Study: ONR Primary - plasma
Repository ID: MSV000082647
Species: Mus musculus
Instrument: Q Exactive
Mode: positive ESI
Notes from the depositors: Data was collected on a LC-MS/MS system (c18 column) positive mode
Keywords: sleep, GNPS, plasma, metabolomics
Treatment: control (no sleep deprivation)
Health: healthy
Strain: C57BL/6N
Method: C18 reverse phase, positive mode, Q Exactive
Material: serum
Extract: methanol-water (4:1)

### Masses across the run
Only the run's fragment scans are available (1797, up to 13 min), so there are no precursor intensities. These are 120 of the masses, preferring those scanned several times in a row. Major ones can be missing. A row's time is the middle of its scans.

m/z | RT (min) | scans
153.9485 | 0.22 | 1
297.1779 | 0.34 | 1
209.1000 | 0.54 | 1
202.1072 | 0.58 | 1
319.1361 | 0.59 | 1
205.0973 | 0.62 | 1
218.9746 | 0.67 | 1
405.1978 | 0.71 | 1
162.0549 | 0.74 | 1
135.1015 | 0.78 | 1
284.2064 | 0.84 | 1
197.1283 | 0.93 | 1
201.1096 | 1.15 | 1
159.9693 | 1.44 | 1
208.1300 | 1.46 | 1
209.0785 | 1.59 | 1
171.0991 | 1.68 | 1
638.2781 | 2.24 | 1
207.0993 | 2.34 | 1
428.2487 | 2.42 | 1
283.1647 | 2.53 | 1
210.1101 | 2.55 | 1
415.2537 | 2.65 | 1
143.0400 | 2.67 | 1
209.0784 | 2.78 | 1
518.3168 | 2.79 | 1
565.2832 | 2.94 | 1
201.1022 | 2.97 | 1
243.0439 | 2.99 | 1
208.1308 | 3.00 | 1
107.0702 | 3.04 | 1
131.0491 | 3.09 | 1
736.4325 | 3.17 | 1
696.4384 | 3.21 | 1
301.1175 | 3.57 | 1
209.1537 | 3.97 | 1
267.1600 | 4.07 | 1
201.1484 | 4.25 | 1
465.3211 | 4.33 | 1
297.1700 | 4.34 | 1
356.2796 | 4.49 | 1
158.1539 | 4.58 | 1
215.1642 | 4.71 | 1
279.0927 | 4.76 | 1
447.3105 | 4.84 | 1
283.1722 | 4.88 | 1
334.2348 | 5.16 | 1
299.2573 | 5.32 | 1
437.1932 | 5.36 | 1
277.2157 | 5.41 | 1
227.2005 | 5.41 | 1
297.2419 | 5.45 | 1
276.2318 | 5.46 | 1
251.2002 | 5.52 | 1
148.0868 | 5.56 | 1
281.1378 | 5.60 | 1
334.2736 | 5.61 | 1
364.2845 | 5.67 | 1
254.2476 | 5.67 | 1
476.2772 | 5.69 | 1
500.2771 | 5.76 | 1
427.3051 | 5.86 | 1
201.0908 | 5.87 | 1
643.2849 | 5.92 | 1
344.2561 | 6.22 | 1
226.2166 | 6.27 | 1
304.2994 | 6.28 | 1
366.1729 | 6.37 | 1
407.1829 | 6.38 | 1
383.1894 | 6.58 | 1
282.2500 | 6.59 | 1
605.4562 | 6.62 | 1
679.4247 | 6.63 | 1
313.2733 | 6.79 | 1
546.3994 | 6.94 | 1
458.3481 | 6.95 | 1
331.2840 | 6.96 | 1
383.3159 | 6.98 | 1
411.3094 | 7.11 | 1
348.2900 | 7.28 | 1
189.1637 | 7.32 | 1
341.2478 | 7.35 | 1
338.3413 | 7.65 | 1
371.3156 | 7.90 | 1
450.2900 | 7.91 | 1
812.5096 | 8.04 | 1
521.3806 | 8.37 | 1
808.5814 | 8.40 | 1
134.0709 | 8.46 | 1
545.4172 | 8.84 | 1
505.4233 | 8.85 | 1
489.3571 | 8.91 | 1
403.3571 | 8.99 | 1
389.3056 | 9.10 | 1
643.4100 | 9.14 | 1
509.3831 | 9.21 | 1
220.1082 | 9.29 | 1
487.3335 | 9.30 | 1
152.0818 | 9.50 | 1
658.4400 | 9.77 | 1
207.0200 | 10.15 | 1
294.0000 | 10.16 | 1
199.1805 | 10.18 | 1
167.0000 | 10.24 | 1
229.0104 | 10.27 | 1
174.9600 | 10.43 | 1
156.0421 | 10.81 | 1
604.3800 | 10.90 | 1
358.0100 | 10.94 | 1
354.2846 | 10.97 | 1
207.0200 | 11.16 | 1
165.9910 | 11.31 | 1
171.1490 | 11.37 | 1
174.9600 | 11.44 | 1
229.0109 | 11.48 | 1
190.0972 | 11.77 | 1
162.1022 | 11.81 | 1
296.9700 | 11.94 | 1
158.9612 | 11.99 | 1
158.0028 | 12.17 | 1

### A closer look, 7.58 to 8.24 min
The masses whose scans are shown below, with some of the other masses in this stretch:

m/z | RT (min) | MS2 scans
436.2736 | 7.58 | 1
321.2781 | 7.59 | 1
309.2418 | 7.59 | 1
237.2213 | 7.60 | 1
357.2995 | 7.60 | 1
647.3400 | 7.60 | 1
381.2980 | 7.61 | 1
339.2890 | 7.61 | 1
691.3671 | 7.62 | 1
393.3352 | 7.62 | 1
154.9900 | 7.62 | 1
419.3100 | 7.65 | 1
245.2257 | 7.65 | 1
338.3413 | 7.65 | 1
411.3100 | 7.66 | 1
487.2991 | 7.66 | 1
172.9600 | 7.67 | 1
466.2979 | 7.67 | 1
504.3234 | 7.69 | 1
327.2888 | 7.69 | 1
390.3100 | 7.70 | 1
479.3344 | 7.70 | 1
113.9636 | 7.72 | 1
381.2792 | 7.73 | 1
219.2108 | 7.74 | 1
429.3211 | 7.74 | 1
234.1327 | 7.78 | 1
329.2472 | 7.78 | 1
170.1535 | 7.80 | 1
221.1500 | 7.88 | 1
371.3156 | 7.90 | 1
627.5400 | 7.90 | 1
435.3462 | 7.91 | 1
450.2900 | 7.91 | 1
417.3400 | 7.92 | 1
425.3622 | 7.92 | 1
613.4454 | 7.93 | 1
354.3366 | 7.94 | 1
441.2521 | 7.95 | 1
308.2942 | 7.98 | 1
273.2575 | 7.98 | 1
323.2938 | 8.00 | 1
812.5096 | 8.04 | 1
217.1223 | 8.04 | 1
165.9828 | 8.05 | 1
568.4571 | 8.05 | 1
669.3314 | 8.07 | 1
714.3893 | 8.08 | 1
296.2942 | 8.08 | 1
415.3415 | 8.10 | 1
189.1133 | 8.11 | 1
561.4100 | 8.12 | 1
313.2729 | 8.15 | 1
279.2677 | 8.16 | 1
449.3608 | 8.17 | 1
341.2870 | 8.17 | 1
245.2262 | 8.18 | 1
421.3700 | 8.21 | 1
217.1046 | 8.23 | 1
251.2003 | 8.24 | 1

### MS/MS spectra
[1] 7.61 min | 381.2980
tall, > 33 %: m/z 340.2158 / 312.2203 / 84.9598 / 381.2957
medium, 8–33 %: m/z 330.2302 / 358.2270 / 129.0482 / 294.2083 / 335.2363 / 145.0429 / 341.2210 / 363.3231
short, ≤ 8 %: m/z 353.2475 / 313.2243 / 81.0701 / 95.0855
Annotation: Small ions: 95.0855 C7H11+, 81.0701 C6H9+.

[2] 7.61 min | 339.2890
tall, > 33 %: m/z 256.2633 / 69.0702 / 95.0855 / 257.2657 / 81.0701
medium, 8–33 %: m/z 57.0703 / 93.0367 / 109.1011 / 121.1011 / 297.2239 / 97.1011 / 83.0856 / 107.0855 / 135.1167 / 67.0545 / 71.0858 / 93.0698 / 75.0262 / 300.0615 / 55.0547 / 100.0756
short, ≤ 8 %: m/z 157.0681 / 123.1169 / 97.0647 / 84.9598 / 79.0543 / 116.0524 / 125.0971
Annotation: The ion is C21H39O3+.
Annotated peaks:
- 55.0547 = C4H7+
- 57.0703 = C4H9+
- 67.0545 = C5H7+
- 69.0702 = C5H9+
- 71.0858 = C5H11+
- 79.0543 = C6H7+
- 81.0701 = C6H9+
- 83.0856 = C6H11+
- 93.0698 = C7H9+
- 95.0855 = C7H11+
- 97.0647 = C6H9O+
- 97.1011 = C7H13+
- 107.0855 = C8H11+
- 109.1011 = C8H13+
- 121.1011 = C9H13+
- 123.1169 = C9H15+
- 125.0971 = C8H13O+
- 135.1167 = C10H15+

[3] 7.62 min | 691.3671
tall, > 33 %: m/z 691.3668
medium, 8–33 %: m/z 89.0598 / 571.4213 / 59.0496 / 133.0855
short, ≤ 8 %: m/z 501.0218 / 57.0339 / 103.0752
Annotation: Small ions: 103.0752 C5H11O2+, 89.0598 C4H9O2+, 59.0496 C3H7O+, 57.0339 C3H5O+.

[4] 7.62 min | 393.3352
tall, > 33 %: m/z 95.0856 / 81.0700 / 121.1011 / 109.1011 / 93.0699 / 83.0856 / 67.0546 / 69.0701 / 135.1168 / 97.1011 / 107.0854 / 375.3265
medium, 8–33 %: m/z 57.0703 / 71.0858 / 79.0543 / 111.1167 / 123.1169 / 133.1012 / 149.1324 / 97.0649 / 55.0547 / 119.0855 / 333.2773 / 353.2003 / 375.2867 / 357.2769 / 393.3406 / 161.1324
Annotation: Tentatively the lipid MG 22:2 (C25H46O4, [M+H-H2O]+).
Annotated peaks:
- 55.0547 = C4H7+
- 57.0703 = C4H9+
- 67.0546 = C5H7+
- 69.0701 = C5H9+
- 71.0858 = C5H11+
- 79.0543 = C6H7+
- 81.0700 = C6H9+
- 83.0856 = C6H11+
- 93.0699 = C7H9+
- 95.0856 = C7H11+
- 97.0649 = C6H9O+
- 97.1011 = C7H13+
- 107.0854 = C8H11+
- 109.1011 = C8H13+
- 111.1167 = C8H15+
- 119.0855 = C9H11+
- 121.1011 = C9H13+
- 123.1169 = C9H15+
- 133.1012 = C10H13+
- 135.1168 = C10H15+
- 149.1324 = C11H17+
- 161.1324 = C12H17+
- 375.3265 = C25H43O2+ (loss of H2O)
- 393.3406 = C25H45O3+ (precursor)

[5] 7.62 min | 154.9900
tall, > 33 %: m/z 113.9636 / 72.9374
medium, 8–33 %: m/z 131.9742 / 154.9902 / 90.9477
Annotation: Likely inorganic or metal-containing ion.

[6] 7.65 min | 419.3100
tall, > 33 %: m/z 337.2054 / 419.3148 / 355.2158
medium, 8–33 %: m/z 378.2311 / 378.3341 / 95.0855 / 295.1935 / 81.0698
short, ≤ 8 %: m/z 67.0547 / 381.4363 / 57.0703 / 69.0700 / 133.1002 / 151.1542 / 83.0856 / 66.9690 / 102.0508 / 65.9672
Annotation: Small ions: 95.0855 C7H11+, 81.0698 C6H9+, 69.0700 C5H9+, 67.0547 C5H7+, 57.0703 C4H9+.

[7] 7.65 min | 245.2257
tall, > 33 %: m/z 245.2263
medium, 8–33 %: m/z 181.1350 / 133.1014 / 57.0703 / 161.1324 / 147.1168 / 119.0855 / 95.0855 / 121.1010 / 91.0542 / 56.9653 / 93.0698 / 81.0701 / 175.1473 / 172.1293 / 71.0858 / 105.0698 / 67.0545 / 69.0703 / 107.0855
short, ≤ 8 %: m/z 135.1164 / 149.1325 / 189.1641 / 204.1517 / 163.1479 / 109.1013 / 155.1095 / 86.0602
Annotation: The ion is C18H29+.
Annotated peaks:
- 57.0703 = C4H9+
- 67.0545 = C5H7+
- 69.0703 = C5H9+
- 71.0858 = C5H11+
- 81.0701 = C6H9+
- 91.0542 = C7H7+
- 93.0698 = C7H9+
- 95.0855 = C7H11+
- 105.0698 = C8H9+
- 107.0855 = C8H11+
- 109.1013 = C8H13+
- 119.0855 = C9H11+
- 121.1010 = C9H13+
- 133.1014 = C10H13+
- 135.1164 = C10H15+
- 147.1168 = C11H15+ (loss of C7H14)
- 149.1325 = C11H17+ (loss of C7H12)
- 161.1324 = C12H17+ (loss of C6H12)
- 163.1479 = C12H19+ (loss of C6H10)
- 175.1473 = C13H19+ (loss of C5H10)
- 189.1641 = C14H21+ (loss of C4H8)
- 245.2263 = C18H29+ (precursor)
Chance of each structure for C18H30O [M+H-H2O]+:
- octadeca-7,9,12,15-tetraen-6-ol, CCC=CCC=CCC=CC=CC(O)CCCCC, p=0.44
- octadeca-3,6,10,12-tetraen-9-ol, CCC=CCC=CCC(O)C=CC=CCCCCC, p=0.06
- octadeca-4,6,9,12-tetraen-3-ol, CCCCCC=CCC=CCC=CC=CC(O)CC, p=0.04
- something else, p=0.46

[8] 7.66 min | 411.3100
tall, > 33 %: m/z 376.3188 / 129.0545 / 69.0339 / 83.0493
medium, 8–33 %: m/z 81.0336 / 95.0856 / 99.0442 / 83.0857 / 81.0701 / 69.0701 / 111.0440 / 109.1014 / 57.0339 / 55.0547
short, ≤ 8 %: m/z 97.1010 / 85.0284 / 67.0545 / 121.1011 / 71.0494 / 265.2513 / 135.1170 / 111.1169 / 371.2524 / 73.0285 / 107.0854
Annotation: The ion is C24H43O5+.
Annotated peaks:
- 55.0547 = C4H7+
- 57.0339 = C3H5O+
- 67.0545 = C5H7+
- 69.0339 = C4H5O+
- 69.0701 = C5H9+
- 71.0494 = C4H7O+
- 81.0336 = C5H5O+
- 81.0701 = C6H9+
- 83.0493 = C5H7O+
- 83.0857 = C6H11+
- 85.0284 = C4H5O2+
- 95.0856 = C7H11+
- 97.1010 = C7H13+
- 99.0442 = C5H7O2+
- 109.1014 = C8H13+
- 111.0440 = C6H7O2+
- 121.1011 = C9H13+
- 129.0545 = C6H9O3+

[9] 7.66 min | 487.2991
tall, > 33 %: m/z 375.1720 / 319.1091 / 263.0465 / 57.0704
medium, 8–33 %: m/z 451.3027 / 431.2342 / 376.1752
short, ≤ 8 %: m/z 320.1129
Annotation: [M+H]+ of C29H43O4P; best candidate, uncertain: CC(C)(C)c1cc2c(c(C(C)(C)C)c1)OP(=O)(O)Oc1c(cc(C(C)(C)C)cc1C(C)(C)C)C2. Class: Organic phosphoric acids and derivatives.
Annotated peaks:
- 57.0704 = C4H9+
- 263.0465 = C13H12O4P+
- 319.1091 = C17H20O4P+
- 375.1720 = C21H28O4P+
- 431.2342 = C25H36O4P+ (loss of C4H8)
Chance of each structure for C29H43O4P [M+H]+:
- CC(C)(C)c1cc2c(c(C(C)(C)C)c1)OP(=O)(O)Oc1c(cc(C(C)(C)C)cc1C(C)(C)C)C2, p=0.52
- CC(C)(C)c1ccc2c(C(C)(C)C)c1Cc1c(C(C)(C)C)ccc(c1C(C)(C)C)OP(=O)(O)O2, p=0.04
- COP1(=O)Oc2c(cc(C(C)(C)C)cc2C(C)(C)C)-c2cc(C(C)(C)C)cc(C(C)(C)C)c2O1, p=0.04
- CC(C)(C)c1cc2c(c(C(C)(C)C)c1)Cc1c(cc(C(C)(C)C)cc1C(C)(C)C)OP(=O)(O)O2, p=0.04
- something else, p=0.36

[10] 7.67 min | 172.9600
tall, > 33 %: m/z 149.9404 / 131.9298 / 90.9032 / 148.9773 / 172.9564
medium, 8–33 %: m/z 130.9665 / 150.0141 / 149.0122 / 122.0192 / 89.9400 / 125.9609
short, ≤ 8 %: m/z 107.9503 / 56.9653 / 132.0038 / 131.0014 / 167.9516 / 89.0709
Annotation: Likely inorganic or metal-containing ion.

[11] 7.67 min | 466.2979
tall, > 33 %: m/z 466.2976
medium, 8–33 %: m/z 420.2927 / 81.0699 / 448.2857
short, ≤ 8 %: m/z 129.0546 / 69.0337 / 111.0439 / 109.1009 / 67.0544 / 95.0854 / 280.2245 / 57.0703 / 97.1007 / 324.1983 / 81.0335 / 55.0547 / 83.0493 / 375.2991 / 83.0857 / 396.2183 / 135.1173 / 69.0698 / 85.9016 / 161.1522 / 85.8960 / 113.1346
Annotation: Losses from the precursor: CH2O2 to 420.2927. Small ions: 135.1173 C10H15+, 129.0546 C6H9O3+, 111.0439 C6H7O2+, 109.1009 C8H13+, 97.1007 C7H13+, 95.0854 C7H11+, 83.0857 C6H11+, 83.0493 C5H7O+, 81.0699 C6H9+, 81.0335 C5H5O+, 69.0698 C5H9+, 69.0337 C4H5O+, 67.0544 C5H7+, 57.0703 C4H9+, 55.0547 C4H7+.

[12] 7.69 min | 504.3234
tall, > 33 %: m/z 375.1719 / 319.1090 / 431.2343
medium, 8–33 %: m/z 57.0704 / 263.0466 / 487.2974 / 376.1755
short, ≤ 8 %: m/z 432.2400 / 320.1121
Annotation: [M+NH4]+ of C29H43O4P; best candidate, uncertain: CC(C)(C)c1cc2c(c(C(C)(C)C)c1)OP(=O)(O)Oc1c(cc(C(C)(C)C)cc1C(C)(C)C)C2.
Annotated peaks:
- 57.0704 = C4H9+
- 263.0466 = C13H12O4P+
- 319.1090 = C17H20O4P+
- 375.1719 = C21H28O4P+
- 431.2343 = C25H36O4P+ (loss of C4H11N)
- 487.2974 = C29H44O4P+ (loss of NH3)
Chance of each structure for C29H43O4P [M+NH4]+:
- CC(C)(C)c1cc2c(c(C(C)(C)C)c1)OP(=O)(O)Oc1c(cc(C(C)(C)C)cc1C(C)(C)C)C2, p=0.62
- something else, p=0.38

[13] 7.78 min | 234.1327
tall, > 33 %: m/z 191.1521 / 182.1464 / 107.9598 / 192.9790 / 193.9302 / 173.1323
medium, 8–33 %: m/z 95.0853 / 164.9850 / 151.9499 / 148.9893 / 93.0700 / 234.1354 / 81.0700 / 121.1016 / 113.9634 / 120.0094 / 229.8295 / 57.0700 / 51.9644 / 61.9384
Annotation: Small ions: 173.1323 C13H17+, 121.1016 C9H13+, 95.0853 C7H11+, 93.0700 C7H9+, 81.0700 C6H9+, 57.0700 C4H9+.

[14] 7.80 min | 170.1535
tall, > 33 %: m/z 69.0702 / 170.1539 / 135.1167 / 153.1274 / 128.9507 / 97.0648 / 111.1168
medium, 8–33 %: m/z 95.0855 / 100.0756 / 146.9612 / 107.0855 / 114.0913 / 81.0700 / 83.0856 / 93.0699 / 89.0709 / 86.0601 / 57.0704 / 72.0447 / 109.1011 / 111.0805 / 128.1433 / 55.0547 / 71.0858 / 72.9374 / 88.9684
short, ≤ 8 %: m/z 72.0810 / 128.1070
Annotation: The ion is C10H20NO+.
Annotated peaks:
- 55.0547 = C4H7+
- 57.0704 = C4H9+
- 69.0702 = C5H9+
- 71.0858 = C5H11+ (loss of C5H9NO)
- 72.0447 = C3H6NO+ (loss of C7H14)
- 72.0810 = C4H10N+ (loss of C6H10O)
- 81.0700 = C6H9+ (loss of C4H11NO)
- 83.0856 = C6H11+ (loss of C4H9NO)
- 86.0601 = C4H8NO+ (loss of C6H12)
- 93.0699 = C7H9+
- 95.0855 = C7H11+ (loss of C3H9NO)
- 97.0648 = C6H9O+ (loss of C4H11N)
- 100.0756 = C5H10NO+ (loss of C5H10)
- 107.0855 = C8H11+
- 109.1011 = C8H13+ (loss of C2H7NO)
- 111.0805 = C7H11O+ (loss of C3H9N)
- 111.1168 = C8H15+ (loss of C2H5NO)
- 114.0913 = C6H12NO+ (loss of C4H8)
- 128.1070 = C7H14NO+ (loss of C3H6)
- 128.1433 = C8H18N+ (loss of C2H2O)
- 135.1167 = C10H15+ (loss of H2O + NH3)
- 153.1274 = C10H17O+ (loss of NH3)
- 170.1539 = C10H20NO+ (precursor)

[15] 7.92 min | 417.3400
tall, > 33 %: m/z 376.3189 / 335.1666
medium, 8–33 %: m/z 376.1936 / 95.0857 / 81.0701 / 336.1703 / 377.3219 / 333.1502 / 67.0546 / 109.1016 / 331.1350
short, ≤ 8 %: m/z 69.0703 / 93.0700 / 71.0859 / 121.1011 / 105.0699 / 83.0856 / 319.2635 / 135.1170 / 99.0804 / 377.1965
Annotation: Small ions: 135.1170 C10H15+, 121.1011 C9H13+, 109.1016 C8H13+, 105.0699 C8H9+, 99.0804 C6H11O+, 95.0857 C7H11+, 93.0700 C7H9+, 83.0856 C6H11+, 81.0701 C6H9+, 71.0859 C5H11+, 69.0703 C5H9+, 67.0546 C5H7+.

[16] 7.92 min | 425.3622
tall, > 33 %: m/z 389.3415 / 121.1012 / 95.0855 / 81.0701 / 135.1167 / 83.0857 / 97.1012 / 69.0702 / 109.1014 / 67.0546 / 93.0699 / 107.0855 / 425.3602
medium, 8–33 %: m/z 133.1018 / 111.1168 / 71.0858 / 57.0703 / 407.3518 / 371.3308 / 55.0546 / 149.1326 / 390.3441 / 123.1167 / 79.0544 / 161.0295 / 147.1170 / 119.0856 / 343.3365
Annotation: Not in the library, but it fragments like MG 24:1 offset by -16.0313 = -CH4. Ion C26H49O4+, neutral C26H48O4. Treat the relationship as a lead only.
Annotated peaks:
- 55.0546 = C4H7+
- 57.0703 = C4H9+
- 67.0546 = C5H7+
- 69.0702 = C5H9+
- 71.0858 = C5H11+
- 79.0544 = C6H7+
- 81.0701 = C6H9+
- 83.0857 = C6H11+
- 93.0699 = C7H9+
- 95.0855 = C7H11+
- 97.1012 = C7H13+
- 107.0855 = C8H11+
- 109.1014 = C8H13+
- 111.1168 = C8H15+
- 119.0856 = C9H11+
- 121.1012 = C9H13+
- 123.1167 = C9H15+
- 133.1018 = C10H13+
- 135.1167 = C10H15+
- 147.1170 = C11H15+
- 149.1326 = C11H17+
- 425.3602 = C26H49O4+ (precursor)

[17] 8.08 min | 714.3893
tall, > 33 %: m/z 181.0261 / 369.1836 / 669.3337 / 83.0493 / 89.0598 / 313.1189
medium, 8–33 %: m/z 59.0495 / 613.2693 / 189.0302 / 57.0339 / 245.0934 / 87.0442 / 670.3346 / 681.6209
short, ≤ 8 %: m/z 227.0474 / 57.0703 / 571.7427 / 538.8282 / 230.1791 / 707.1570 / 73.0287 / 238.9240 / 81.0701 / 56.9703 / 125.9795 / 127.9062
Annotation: Losses from the precursor: C2H7N to 669.3337. Small ions: 89.0598 C4H9O2+, 87.0442 C4H7O2+, 83.0493 C5H7O+, 81.0701 C6H9+, 73.0287 C3H5O2+, 59.0495 C3H7O+, 57.0703 C4H9+, 57.0339 C3H5O+.

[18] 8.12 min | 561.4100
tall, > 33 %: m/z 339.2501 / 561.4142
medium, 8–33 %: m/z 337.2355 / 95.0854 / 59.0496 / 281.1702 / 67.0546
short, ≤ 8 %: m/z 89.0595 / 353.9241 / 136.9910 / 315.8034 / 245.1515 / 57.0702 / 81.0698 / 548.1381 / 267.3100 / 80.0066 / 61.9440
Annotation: Small ions: 95.0854 C7H11+, 89.0595 C4H9O2+, 81.0698 C6H9+, 67.0546 C5H7+, 59.0496 C3H7O+, 57.0702 C4H9+.

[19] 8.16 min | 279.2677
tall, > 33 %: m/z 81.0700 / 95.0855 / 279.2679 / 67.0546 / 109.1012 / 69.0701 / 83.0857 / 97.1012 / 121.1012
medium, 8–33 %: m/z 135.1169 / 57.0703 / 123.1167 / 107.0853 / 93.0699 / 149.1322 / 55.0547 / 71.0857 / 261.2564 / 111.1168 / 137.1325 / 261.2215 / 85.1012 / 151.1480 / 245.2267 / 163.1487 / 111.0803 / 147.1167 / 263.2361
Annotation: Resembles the [M+H-H2O]+ spectrum of FA 16:1 (m/z 237.2213); the precursor differs by +C3H6. That gives C19H35O+. Suggests C3H6 more (longer chain).
Annotated peaks:
- 55.0547 = C4H7+
- 57.0703 = C4H9+
- 67.0546 = C5H7+
- 69.0701 = C5H9+
- 71.0857 = C5H11+
- 81.0700 = C6H9+
- 83.0857 = C6H11+
- 85.1012 = C6H13+
- 93.0699 = C7H9+
- 95.0855 = C7H11+
- 97.1012 = C7H13+
- 107.0853 = C8H11+
- 109.1012 = C8H13+
- 111.0803 = C7H11O+
- 111.1168 = C8H15+
- 121.1012 = C9H13+
- 123.1167 = C9H15+
- 135.1169 = C10H15+
- 137.1325 = C10H17+
- 149.1322 = C11H17+
- 151.1480 = C11H19+
- 163.1487 = C12H19+
- 279.2679 = C19H35O+ (precursor)

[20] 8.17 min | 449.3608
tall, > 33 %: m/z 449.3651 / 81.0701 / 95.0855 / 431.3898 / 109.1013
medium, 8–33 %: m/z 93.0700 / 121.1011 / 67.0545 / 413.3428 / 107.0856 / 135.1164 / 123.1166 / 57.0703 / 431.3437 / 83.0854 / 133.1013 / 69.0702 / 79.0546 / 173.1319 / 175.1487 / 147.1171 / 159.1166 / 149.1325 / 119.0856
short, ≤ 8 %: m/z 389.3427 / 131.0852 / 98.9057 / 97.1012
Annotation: The ion is C28H49O4+.
Annotated peaks:
- 57.0703 = C4H9+
- 67.0545 = C5H7+
- 69.0702 = C5H9+
- 79.0546 = C6H7+
- 81.0701 = C6H9+
- 83.0854 = C6H11+
- 93.0700 = C7H9+
- 95.0855 = C7H11+
- 97.1012 = C7H13+
- 107.0856 = C8H11+
- 109.1013 = C8H13+
- 119.0856 = C9H11+
- 121.1011 = C9H13+
- 123.1166 = C9H15+
- 131.0852 = C10H11+
- 133.1013 = C10H13+
- 135.1164 = C10H15+
- 147.1171 = C11H15+
- 149.1325 = C11H17+
- 159.1166 = C12H15+
- 173.1319 = C13H17+
- 175.1487 = C13H19+
- 389.3427 = C26H45O2+ (loss of C2H4O2)
- 413.3428 = C28H45O2+ (loss of 2 H2O)
- 449.3651 = C28H49O4+ (precursor)

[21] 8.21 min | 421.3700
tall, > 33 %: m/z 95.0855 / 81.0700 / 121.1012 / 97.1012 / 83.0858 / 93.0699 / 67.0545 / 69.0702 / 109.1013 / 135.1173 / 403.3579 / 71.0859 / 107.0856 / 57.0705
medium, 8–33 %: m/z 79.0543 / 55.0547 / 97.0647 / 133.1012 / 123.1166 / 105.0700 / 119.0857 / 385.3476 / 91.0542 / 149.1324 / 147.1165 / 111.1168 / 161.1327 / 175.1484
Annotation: Small ions: 161.1327 C12H17+, 149.1324 C11H17+, 147.1165 C11H15+, 135.1173 C10H15+, 133.1012 C10H13+, 123.1166 C9H15+, 121.1012 C9H13+, 119.0857 C9H11+, 111.1168 C8H15+, 109.1013 C8H13+, 107.0856 C8H11+, 105.0700 C8H9+, 97.1012 C7H13+, 97.0647 C6H9O+, 95.0855 C7H11+, 93.0699 C7H9+, 91.0542 C7H7+, 83.0858 C6H11+, 81.0700 C6H9+, 79.0543 C6H7+, 71.0859 C5H11+, 69.0702 C5H9+, 67.0545 C5H7+, 57.0705 C4H9+, 55.0547 C4H7+.

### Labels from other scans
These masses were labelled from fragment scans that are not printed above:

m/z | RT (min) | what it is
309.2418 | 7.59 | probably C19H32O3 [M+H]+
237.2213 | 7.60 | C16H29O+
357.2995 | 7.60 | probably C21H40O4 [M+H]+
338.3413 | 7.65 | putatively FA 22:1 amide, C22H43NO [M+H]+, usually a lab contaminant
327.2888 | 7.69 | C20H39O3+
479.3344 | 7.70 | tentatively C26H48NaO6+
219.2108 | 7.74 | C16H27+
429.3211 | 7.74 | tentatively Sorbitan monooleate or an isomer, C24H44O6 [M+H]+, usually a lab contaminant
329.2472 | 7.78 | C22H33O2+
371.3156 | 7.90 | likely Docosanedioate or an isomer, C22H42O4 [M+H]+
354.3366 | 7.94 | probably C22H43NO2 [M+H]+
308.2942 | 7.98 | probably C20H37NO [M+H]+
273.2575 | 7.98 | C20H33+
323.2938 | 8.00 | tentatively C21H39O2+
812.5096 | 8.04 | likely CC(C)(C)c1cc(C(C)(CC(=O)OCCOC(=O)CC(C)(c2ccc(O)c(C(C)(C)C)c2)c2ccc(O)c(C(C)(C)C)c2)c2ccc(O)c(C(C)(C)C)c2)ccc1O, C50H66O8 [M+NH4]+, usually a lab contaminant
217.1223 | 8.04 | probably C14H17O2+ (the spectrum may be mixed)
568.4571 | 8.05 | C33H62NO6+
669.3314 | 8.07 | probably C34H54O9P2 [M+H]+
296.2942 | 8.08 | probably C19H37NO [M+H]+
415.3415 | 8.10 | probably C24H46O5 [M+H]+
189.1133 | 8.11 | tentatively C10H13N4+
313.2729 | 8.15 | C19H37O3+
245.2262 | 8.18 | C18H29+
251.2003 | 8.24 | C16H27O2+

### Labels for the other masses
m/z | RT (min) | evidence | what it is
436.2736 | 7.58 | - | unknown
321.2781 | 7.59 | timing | probably [M+H-2H2O]+ of the molecule that gives 357.2995 (C21H40O4)
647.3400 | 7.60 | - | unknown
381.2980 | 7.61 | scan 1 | unknown
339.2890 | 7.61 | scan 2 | C21H39O3+
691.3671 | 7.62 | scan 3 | unknown
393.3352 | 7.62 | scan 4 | tentatively MG 22:2, C25H46O4 [M+H-H2O]+
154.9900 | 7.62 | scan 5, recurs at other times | probably an inorganic or metal-containing ion (perhaps background, or a peak's tail)
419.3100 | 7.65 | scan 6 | unknown
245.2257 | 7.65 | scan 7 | C18H29+
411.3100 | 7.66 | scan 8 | C24H43O5+
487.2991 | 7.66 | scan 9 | tentatively CC(C)(C)c1cc2c(c(C(C)(C)C)c1)OP(=O)(O)Oc1c(cc(C(C)(C)C)cc1C(C)(C)C)C2, C29H43O4P [M+H]+, usually a lab contaminant
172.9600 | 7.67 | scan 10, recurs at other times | probably an inorganic or metal-containing ion (perhaps background, or a peak's tail)
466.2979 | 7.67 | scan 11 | unknown
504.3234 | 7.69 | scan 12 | tentatively CC(C)(C)c1cc2c(c(C(C)(C)C)c1)OP(=O)(O)Oc1c(cc(C(C)(C)C)cc1C(C)(C)C)C2, C29H43O4P [M+NH4]+, usually a lab contaminant
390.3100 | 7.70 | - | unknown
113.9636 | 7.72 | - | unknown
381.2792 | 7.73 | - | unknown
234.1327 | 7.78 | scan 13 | unknown
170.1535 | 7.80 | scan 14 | C10H20NO+
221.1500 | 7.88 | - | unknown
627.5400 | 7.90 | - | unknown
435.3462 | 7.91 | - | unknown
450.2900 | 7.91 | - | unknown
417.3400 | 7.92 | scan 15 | unknown
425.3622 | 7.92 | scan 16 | C26H49O4+
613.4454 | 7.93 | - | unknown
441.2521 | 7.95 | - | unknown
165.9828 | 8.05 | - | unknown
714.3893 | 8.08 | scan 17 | unknown
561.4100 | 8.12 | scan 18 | unknown
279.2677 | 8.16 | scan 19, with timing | probably [M+H-NH3]+ of the molecule that gives 296.2942 (C19H37NO)
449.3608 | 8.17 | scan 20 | C28H49O4+
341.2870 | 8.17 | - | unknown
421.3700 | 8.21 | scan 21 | unknown
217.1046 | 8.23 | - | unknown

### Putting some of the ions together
- At 7.60 min, 2 masses probably come from one molecule, C21H40O4: 357.2995 [M+H]+ and 321.2781 [M+H-2H2O]+.
- At 8.08 min, 2 masses probably come from one molecule, C19H37NO: 296.2942 [M+H]+ and 279.2677 [M+H-NH3]+.